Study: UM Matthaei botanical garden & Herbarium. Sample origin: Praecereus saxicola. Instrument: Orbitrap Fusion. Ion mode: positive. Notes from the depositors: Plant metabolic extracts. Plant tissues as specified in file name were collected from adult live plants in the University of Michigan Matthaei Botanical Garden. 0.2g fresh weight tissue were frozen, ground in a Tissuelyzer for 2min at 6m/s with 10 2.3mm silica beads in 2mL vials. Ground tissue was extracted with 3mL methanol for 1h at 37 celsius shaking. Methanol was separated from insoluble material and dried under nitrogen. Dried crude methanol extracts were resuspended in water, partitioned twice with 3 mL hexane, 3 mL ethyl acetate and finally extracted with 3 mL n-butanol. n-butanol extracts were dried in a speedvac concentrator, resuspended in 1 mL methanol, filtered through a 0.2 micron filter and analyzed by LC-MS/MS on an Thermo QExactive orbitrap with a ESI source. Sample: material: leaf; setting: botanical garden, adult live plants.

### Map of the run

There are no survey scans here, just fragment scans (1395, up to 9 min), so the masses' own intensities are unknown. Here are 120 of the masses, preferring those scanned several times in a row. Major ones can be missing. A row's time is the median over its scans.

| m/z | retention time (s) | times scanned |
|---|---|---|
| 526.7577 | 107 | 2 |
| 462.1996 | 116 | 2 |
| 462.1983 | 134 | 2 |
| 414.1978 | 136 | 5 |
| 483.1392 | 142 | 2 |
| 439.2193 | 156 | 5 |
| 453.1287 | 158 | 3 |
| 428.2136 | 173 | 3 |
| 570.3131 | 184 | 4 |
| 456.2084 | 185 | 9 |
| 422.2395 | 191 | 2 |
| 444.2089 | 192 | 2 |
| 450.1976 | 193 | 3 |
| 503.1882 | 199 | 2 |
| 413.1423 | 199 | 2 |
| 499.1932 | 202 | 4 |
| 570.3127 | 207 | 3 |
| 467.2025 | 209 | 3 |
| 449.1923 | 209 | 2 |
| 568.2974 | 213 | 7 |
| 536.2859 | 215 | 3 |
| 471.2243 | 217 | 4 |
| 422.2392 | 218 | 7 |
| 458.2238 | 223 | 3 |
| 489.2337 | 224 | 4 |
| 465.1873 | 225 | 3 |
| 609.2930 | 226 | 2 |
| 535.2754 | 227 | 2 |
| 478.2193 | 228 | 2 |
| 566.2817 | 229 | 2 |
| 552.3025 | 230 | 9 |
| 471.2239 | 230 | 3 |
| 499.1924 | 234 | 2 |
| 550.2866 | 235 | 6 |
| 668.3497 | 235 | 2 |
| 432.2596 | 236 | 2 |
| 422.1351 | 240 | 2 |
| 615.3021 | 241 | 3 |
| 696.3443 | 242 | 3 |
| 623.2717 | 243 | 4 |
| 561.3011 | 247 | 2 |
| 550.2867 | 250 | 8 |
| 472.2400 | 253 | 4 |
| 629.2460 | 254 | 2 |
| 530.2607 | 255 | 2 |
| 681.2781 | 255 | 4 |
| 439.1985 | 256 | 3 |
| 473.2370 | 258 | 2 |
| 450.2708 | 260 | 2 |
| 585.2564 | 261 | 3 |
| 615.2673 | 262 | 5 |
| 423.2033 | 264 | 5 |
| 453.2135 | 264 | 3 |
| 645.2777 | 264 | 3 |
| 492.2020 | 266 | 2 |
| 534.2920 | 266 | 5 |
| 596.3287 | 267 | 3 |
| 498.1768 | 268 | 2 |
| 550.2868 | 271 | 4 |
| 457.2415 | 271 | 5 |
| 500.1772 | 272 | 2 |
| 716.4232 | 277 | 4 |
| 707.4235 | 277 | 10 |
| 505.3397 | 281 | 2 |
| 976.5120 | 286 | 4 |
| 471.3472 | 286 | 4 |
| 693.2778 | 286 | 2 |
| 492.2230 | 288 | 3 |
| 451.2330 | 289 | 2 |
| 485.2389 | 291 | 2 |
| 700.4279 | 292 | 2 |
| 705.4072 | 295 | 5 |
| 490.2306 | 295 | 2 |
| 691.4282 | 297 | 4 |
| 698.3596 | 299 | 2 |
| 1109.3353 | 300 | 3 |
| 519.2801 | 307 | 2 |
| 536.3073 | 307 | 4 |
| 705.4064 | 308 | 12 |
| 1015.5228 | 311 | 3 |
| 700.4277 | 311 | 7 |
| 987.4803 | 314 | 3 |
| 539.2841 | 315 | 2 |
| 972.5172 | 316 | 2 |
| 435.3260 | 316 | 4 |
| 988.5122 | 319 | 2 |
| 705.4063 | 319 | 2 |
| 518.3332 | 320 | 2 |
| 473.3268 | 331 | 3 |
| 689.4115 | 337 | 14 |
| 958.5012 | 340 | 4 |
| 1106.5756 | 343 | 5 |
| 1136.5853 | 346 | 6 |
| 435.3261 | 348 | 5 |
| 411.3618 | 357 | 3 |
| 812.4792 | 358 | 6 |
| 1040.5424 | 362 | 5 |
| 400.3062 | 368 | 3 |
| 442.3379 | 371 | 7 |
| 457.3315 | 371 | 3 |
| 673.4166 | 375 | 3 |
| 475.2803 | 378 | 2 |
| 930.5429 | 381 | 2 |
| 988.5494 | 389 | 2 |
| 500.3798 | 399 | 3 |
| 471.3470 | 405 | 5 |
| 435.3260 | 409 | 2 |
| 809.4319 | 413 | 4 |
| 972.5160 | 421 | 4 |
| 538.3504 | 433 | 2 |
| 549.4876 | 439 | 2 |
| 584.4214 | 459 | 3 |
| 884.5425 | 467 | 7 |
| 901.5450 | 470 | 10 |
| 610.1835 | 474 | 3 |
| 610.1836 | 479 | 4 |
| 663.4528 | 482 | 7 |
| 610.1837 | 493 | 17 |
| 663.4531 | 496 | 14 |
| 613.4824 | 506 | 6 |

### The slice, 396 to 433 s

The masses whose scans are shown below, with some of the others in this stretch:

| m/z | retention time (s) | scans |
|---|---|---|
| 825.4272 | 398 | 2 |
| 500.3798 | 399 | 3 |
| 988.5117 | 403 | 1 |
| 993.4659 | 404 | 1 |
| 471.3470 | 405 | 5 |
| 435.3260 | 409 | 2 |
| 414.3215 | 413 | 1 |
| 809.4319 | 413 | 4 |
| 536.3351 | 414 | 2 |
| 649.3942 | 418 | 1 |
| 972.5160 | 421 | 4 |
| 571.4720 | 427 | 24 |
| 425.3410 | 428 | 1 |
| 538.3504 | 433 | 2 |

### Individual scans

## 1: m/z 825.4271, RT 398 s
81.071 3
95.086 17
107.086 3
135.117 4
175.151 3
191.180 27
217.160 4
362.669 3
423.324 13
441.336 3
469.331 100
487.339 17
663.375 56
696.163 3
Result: Ion C42H65O16+, likely [M+H]+ of C42H64O16; structure open. (p = 0.93).
Peaks: 95.086 C7H11+ | 135.117 C10H15+ | 191.180 C14H23+ | 217.160 C15H21O+ | 469.331 C30H45O4+ | 663.375 C36H55O11+

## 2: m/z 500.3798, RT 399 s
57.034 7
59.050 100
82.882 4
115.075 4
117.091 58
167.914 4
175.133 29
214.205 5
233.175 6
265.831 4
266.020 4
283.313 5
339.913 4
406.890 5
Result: Likely PPG (8), CC(O)COC(C)COC(C)COC(C)COC(C)COC(C)COC(C)COC(C)CO (C24H50O9, [M+NH4]+). (p = 0.71). Likely class: Organooxygen compounds.
Peaks: 57.034 C3H5O+ | 59.050 C3H7O+ | 117.091 C6H13O2+ | 175.133 C9H19O3+ | 233.175 C12H25O4+
Ranked candidates for C24H50O9 [M+NH4]+: PPG (8), CC(O)COC(C)COC(C)COC(C)COC(C)COC(C)COC(C)COC(C)CO: 71% | CC(O)COC(C)COC(C)COC(C)COCC(C)OCC(C)OCC(C)OCC(C)O: 6% | something else: 23%

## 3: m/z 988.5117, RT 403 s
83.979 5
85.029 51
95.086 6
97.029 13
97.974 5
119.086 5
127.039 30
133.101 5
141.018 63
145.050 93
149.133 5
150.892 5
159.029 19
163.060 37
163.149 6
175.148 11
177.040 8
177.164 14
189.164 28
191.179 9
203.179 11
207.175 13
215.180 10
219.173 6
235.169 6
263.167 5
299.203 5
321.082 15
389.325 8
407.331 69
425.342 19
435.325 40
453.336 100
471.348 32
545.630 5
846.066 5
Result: Ion C48H78NO20+, likely [M+NH4]+ of C48H74O20; structure open. (p = 0.96).
Peaks: 85.029 C4H5O2+ | 95.086 C7H11+ | 97.029 C5H5O2+ | 119.086 C9H11+ | 127.039 C6H7O3+ | 133.101 C10H13+ | 141.018 C6H5O4+ | 145.050 C6H9O4+ | 149.133 C11H17+ | 159.029 C6H7O5+ | 163.060 C6H11O5+ | 163.149 C12H19+ | 175.148 C13H19+ | 177.040 C6H9O6+ | 177.164 C13H21+ | 189.164 C14H21+ | 191.179 C14H23+ | 203.179 C15H23+ | 207.175 C14H23O+ | 215.180 C16H23+ | 219.173 C15H23O+ | 235.169 C15H23O2+ | 321.082 C12H17O10+ | 407.331 C29H43O+ | 425.342 C29H45O2+ | 435.325 C30H43O2+ | 453.336 C30H45O3+ | 471.348 C30H47O4+
Ranked candidates for C48H74O20 [M+NH4]+: CC1(C)CCC23CCC4(C)C5(C)CCC6C(C)(C)C(OC7OC(C(=O)O)C(O)C(OC8OC(CO)C(O)C(O)C8O)C7OC7OC(CO)C(O)C(O)C7O)CCC6(C)C5C5OC5C4(OC2=O)C3C1: 17% | CC1(C)CCC2(C(=O)O)CCC3(C)C(=CCC4C5(C)CCC(OC6OC(C(=O)O)C(O)C(OC7OC(CO)C(O)C(O)C7O)C6OC6OC(CO)C(O)C(O)C6O)C(C)(C=O)C5CCC43C)C2C1 (in silico): 5% | something else: 78%

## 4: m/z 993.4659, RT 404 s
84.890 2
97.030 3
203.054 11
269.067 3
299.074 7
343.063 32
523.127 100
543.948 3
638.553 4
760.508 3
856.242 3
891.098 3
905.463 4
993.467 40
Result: Comes out with scan 3, and together they fit one molecule, C48H74O20, as [M+NH4]+ there and [M+Na]+ here. That would make the ion C48H74NaO20+.

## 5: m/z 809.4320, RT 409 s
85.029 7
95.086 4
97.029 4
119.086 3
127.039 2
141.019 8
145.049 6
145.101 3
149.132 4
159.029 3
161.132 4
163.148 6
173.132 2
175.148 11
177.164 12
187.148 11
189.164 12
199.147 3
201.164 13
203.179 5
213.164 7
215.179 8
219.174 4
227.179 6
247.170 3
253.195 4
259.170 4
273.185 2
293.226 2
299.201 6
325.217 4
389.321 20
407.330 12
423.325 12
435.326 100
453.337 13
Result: Ion C42H65O15+, likely [M+H]+ of C42H64O15; structure open. (p = 0.75).
Peaks: 85.029 C4H5O2+ | 141.019 C6H5O4+ | 145.049 C6H9O4+ | 149.132 C11H17+ | 161.132 C12H17+ | 163.148 C12H19+ | 175.148 C13H19+ | 177.164 C13H21+ | 187.148 C14H19+ | 189.164 C14H21+ | 201.164 C15H21+ | 203.179 C15H23+ | 213.164 C16H21+ | 215.179 C16H23+ | 227.179 C17H23+ | 259.170 C17H23O2+ | 299.201 C20H27O2+ | 389.321 C29H41+ | 407.330 C29H43O+ | 423.325 C29H43O2+ | 435.326 C30H43O2+ | 453.337 C30H45O3+

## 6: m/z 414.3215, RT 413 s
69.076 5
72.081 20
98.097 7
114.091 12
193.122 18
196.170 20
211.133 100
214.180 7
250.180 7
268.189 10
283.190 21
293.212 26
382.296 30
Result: Mass differences fit CH4O to 382.296. Small ions: 114.091 C6H12NO+, 98.097 C6H12N+. No formula scored well. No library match.

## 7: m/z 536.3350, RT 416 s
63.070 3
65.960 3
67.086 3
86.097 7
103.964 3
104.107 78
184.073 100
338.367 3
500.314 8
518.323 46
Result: Tentatively the lipid LPC 18:2;O (C26H50NO8P, [M+H]+). (p = 0.94).
Peaks: 86.097 C5H12N+ | 104.107 C5H14NO+ | 184.073 C5H15NO4P+ | 500.314 C26H47NO6P+ (2 H2O lost) | 518.323 C26H49NO7P+ (H2O lost)

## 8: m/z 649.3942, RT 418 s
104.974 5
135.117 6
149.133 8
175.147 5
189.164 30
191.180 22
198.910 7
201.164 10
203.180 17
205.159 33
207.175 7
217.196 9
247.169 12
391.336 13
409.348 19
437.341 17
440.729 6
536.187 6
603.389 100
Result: Ion C36H57O10+, likely [M+H]+ of C36H56O10; structure open. (p = 0.85).
Peaks: 135.117 C10H15+ | 149.133 C11H17+ | 175.147 C13H19+ | 189.164 C14H21+ | 191.180 C14H23+ | 201.164 C15H21+ | 203.180 C15H23+ | 205.159 C14H21O+ | 207.175 C14H23O+ | 217.196 C16H25+ | 247.169 C16H23O2+ | 391.336 C29H43+ | 409.348 C29H45O+ | 437.341 C30H45O2+ | 603.389 C35H55O8+ (CH2O2 lost)

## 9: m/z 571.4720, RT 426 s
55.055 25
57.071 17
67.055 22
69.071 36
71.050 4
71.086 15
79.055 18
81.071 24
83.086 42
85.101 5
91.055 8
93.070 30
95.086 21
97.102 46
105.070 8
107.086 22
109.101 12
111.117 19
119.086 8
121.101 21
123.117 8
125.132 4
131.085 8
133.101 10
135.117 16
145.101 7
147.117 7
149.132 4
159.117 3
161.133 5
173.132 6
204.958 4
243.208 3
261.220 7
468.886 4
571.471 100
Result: Best ion formula, uncertain: C37H63O4+.
Peaks: 55.055 C4H7+ | 57.071 C4H9+ | 67.055 C5H7+ | 69.071 C5H9+ | 71.050 C4H7O+ | 71.086 C5H11+ | 79.055 C6H7+ | 81.071 C6H9+ | 83.086 C6H11+ | 85.101 C6H13+ | 91.055 C7H7+ | 93.070 C7H9+ | 95.086 C7H11+ | 97.102 C7H13+ | 105.070 C8H9+ | 107.086 C8H11+ | 109.101 C8H13+ | 111.117 C8H15+ | 119.086 C9H11+ | 121.101 C9H13+ | 123.117 C9H15+ | 125.132 C9H17+ | 131.085 C10H11+ | 133.101 C10H13+ | 135.117 C10H15+ | 145.101 C11H13+ | 147.117 C11H15+ | 149.132 C11H17+ | 159.117 C12H15+ | 161.133 C12H17+ | 173.132 C13H17+ | 571.471 C37H63O4+ (precursor)

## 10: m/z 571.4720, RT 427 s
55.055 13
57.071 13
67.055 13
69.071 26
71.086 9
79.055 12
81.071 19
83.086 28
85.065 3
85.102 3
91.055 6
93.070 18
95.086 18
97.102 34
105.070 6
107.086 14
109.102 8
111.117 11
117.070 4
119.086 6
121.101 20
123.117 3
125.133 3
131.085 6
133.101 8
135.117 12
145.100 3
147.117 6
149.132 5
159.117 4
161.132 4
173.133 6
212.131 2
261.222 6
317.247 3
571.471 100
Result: Best ion formula, uncertain: C37H63O4+.
Peaks: 55.055 C4H7+ | 57.071 C4H9+ | 67.055 C5H7+ | 69.071 C5H9+ | 71.086 C5H11+ | 79.055 C6H7+ | 81.071 C6H9+ | 83.086 C6H11+ | 85.065 C5H9O+ | 85.102 C6H13+ | 91.055 C7H7+ | 93.070 C7H9+ | 95.086 C7H11+ | 97.102 C7H13+ | 105.070 C8H9+ | 107.086 C8H11+ | 109.102 C8H13+ | 111.117 C8H15+ | 117.070 C9H9+ | 119.086 C9H11+ | 121.101 C9H13+ | 123.117 C9H15+ | 125.133 C9H17+ | 131.085 C10H11+ | 133.101 C10H13+ | 135.117 C10H15+ | 145.100 C11H13+ | 147.117 C11H15+ | 149.132 C11H17+ | 159.117 C12H15+ | 161.132 C12H17+ | 173.133 C13H17+ | 261.222 C18H29O+ | 317.247 C21H33O2+ | 571.471 C37H63O4+ (precursor)

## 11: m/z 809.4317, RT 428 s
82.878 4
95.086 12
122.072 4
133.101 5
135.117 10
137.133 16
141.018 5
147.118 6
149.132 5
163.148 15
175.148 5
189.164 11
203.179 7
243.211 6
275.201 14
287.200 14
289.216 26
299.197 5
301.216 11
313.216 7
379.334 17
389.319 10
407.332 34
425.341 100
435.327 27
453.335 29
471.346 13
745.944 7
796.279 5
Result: Tentatively CC1(C)CCC2(C(=O)O)CCC3(C)C(=CCC4C5(C)CCC(OC6OC(C(=O)O)C(O)C(O)C6OC6OC(CO)C(O)C(O)C6O)C(C)(C=O)C5CCC43C)C2C1 or a related isomer (C42H64O15, [M+H]+). (p = 0.51).
Peaks: 95.086 C7H11+ | 133.101 C10H13+ | 135.117 C10H15+ | 137.133 C10H17+ | 141.018 C6H5O4+ | 147.118 C11H15+ | 149.132 C11H17+ | 163.148 C12H19+ | 175.148 C13H19+ | 189.164 C14H21+ | 203.179 C15H23+ | 243.211 C18H27+ | 275.201 C18H27O2+ | 287.200 C19H27O2+ | 289.216 C19H29O2+ | 301.216 C20H29O2+ | 313.216 C21H29O2+ | 389.319 C29H41+ | 407.332 C29H43O+ | 425.341 C29H45O2+ | 435.327 C30H43O2+ | 453.335 C30H45O3+ | 471.346 C30H47O4+

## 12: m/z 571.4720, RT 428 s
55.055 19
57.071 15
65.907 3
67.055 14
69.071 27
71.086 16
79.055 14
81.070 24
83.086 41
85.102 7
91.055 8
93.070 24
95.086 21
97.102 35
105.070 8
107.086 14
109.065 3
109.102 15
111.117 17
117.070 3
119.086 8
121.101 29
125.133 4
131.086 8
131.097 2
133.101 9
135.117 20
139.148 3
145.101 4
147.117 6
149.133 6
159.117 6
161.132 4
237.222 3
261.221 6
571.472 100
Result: Best ion formula, uncertain: C37H63O4+.
Peaks: 55.055 C4H7+ | 57.071 C4H9+ | 67.055 C5H7+ | 69.071 C5H9+ | 71.086 C5H11+ | 79.055 C6H7+ | 81.070 C6H9+ | 83.086 C6H11+ | 85.102 C6H13+ | 91.055 C7H7+ | 93.070 C7H9+ | 95.086 C7H11+ | 97.102 C7H13+ | 105.070 C8H9+ | 107.086 C8H11+ | 109.065 C7H9O+ | 109.102 C8H13+ | 111.117 C8H15+ | 117.070 C9H9+ | 119.086 C9H11+ | 121.101 C9H13+ | 125.133 C9H17+ | 131.086 C10H11+ | 133.101 C10H13+ | 135.117 C10H15+ | 139.148 C10H19+ | 145.101 C11H13+ | 147.117 C11H15+ | 149.133 C11H17+ | 159.117 C12H15+ | 161.132 C12H17+ | 237.222 C16H29O+ | 261.221 C18H29O+ | 571.472 C37H63O4+ (precursor)

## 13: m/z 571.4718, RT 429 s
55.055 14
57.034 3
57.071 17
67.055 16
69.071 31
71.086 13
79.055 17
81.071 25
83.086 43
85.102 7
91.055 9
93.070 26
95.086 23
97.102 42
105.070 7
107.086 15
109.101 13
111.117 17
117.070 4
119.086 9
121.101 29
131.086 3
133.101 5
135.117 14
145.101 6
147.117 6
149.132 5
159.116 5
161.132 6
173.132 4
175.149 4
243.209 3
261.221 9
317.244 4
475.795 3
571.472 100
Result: Best ion formula, uncertain: C37H63O4+.
Peaks: 55.055 C4H7+ | 57.034 C3H5O+ | 57.071 C4H9+ | 67.055 C5H7+ | 69.071 C5H9+ | 71.086 C5H11+ | 79.055 C6H7+ | 81.071 C6H9+ | 83.086 C6H11+ | 85.102 C6H13+ | 91.055 C7H7+ | 93.070 C7H9+ | 95.086 C7H11+ | 97.102 C7H13+ | 105.070 C8H9+ | 107.086 C8H11+ | 109.101 C8H13+ | 111.117 C8H15+ | 117.070 C9H9+ | 119.086 C9H11+ | 121.101 C9H13+ | 131.086 C10H11+ | 133.101 C10H13+ | 135.117 C10H15+ | 145.101 C11H13+ | 147.117 C11H15+ | 149.132 C11H17+ | 159.116 C12H15+ | 161.132 C12H17+ | 173.132 C13H17+ | 175.149 C13H19+ | 261.221 C18H29O+ | 571.472 C37H63O4+ (precursor)

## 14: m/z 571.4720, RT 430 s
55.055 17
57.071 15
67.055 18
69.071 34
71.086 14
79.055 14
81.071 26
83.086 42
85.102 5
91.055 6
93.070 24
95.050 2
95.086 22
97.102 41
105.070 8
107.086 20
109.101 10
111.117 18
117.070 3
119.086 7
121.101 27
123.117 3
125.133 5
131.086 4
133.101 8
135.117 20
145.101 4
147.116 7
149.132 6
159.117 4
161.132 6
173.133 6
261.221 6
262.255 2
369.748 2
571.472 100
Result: Best ion formula, uncertain: C37H63O4+.
Peaks: 55.055 C4H7+ | 57.071 C4H9+ | 67.055 C5H7+ | 69.071 C5H9+ | 71.086 C5H11+ | 79.055 C6H7+ | 81.071 C6H9+ | 83.086 C6H11+ | 85.102 C6H13+ | 91.055 C7H7+ | 93.070 C7H9+ | 95.050 C6H7O+ | 95.086 C7H11+ | 97.102 C7H13+ | 105.070 C8H9+ | 107.086 C8H11+ | 109.101 C8H13+ | 111.117 C8H15+ | 117.070 C9H9+ | 119.086 C9H11+ | 121.101 C9H13+ | 123.117 C9H15+ | 125.133 C9H17+ | 131.086 C10H11+ | 133.101 C10H13+ | 135.117 C10H15+ | 145.101 C11H13+ | 147.116 C11H15+ | 149.132 C11H17+ | 159.117 C12H15+ | 161.132 C12H17+ | 173.133 C13H17+ | 261.221 C18H29O+ | 571.472 C37H63O4+ (precursor)

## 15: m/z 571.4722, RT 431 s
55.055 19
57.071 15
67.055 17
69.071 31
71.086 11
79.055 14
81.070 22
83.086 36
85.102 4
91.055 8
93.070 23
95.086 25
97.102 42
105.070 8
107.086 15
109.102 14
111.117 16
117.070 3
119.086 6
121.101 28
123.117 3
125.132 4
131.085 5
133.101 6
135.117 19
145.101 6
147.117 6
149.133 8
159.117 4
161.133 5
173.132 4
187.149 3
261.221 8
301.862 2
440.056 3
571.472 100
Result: Best ion formula, uncertain: C37H63O4+.
Peaks: 55.055 C4H7+ | 57.071 C4H9+ | 67.055 C5H7+ | 69.071 C5H9+ | 71.086 C5H11+ | 79.055 C6H7+ | 81.070 C6H9+ | 83.086 C6H11+ | 85.102 C6H13+ | 91.055 C7H7+ | 93.070 C7H9+ | 95.086 C7H11+ | 97.102 C7H13+ | 105.070 C8H9+ | 107.086 C8H11+ | 109.102 C8H13+ | 111.117 C8H15+ | 117.070 C9H9+ | 119.086 C9H11+ | 121.101 C9H13+ | 123.117 C9H15+ | 125.132 C9H17+ | 131.085 C10H11+ | 133.101 C10H13+ | 135.117 C10H15+ | 145.101 C11H13+ | 147.117 C11H15+ | 149.133 C11H17+ | 159.117 C12H15+ | 161.133 C12H17+ | 173.132 C13H17+ | 261.221 C18H29O+ | 571.472 C37H63O4+ (precursor)

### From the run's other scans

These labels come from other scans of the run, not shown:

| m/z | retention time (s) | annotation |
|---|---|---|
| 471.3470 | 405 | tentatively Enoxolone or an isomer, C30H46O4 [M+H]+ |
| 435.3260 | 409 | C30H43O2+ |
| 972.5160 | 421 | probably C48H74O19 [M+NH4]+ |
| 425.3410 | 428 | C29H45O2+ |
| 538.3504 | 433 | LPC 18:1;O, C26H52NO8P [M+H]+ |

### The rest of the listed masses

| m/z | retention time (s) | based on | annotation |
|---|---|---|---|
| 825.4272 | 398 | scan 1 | probably C42H64O16 [M+H]+ |
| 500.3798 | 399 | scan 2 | likely PPG (8), C24H50O9 [M+NH4]+, usually a lab contaminant |
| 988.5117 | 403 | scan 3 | probably C48H74O20 [M+NH4]+ |
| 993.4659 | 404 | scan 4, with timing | probably [M+Na]+ of the molecule that gives 988.5117 (C48H74O20) |
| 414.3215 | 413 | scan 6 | unknown |
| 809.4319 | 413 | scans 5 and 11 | tentatively CC1(C)CCC2(C(=O)O)CCC3(C)C(=CCC4C5(C)CCC(OC6OC(C(=O)O)C(O)C(O)C6OC6OC(CO)C(O)C(O)C6O)C(C)(C=O)C5CCC43C)C2C1 or an isomer, C42H64O15 [M+H]+ |
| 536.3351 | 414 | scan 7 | tentatively LPC 18:2;O, C26H50NO8P [M+H]+ |
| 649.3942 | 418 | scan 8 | probably C36H56O10 [M+H]+ |
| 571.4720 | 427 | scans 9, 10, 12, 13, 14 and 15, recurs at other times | tentatively C37H63O4+ (perhaps background, or a peak's tail) |

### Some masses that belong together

- At 403 s, 2 masses probably come from one molecule, C48H74O20: 988.5117 [M+NH4]+ and 993.4659 [M+Na]+.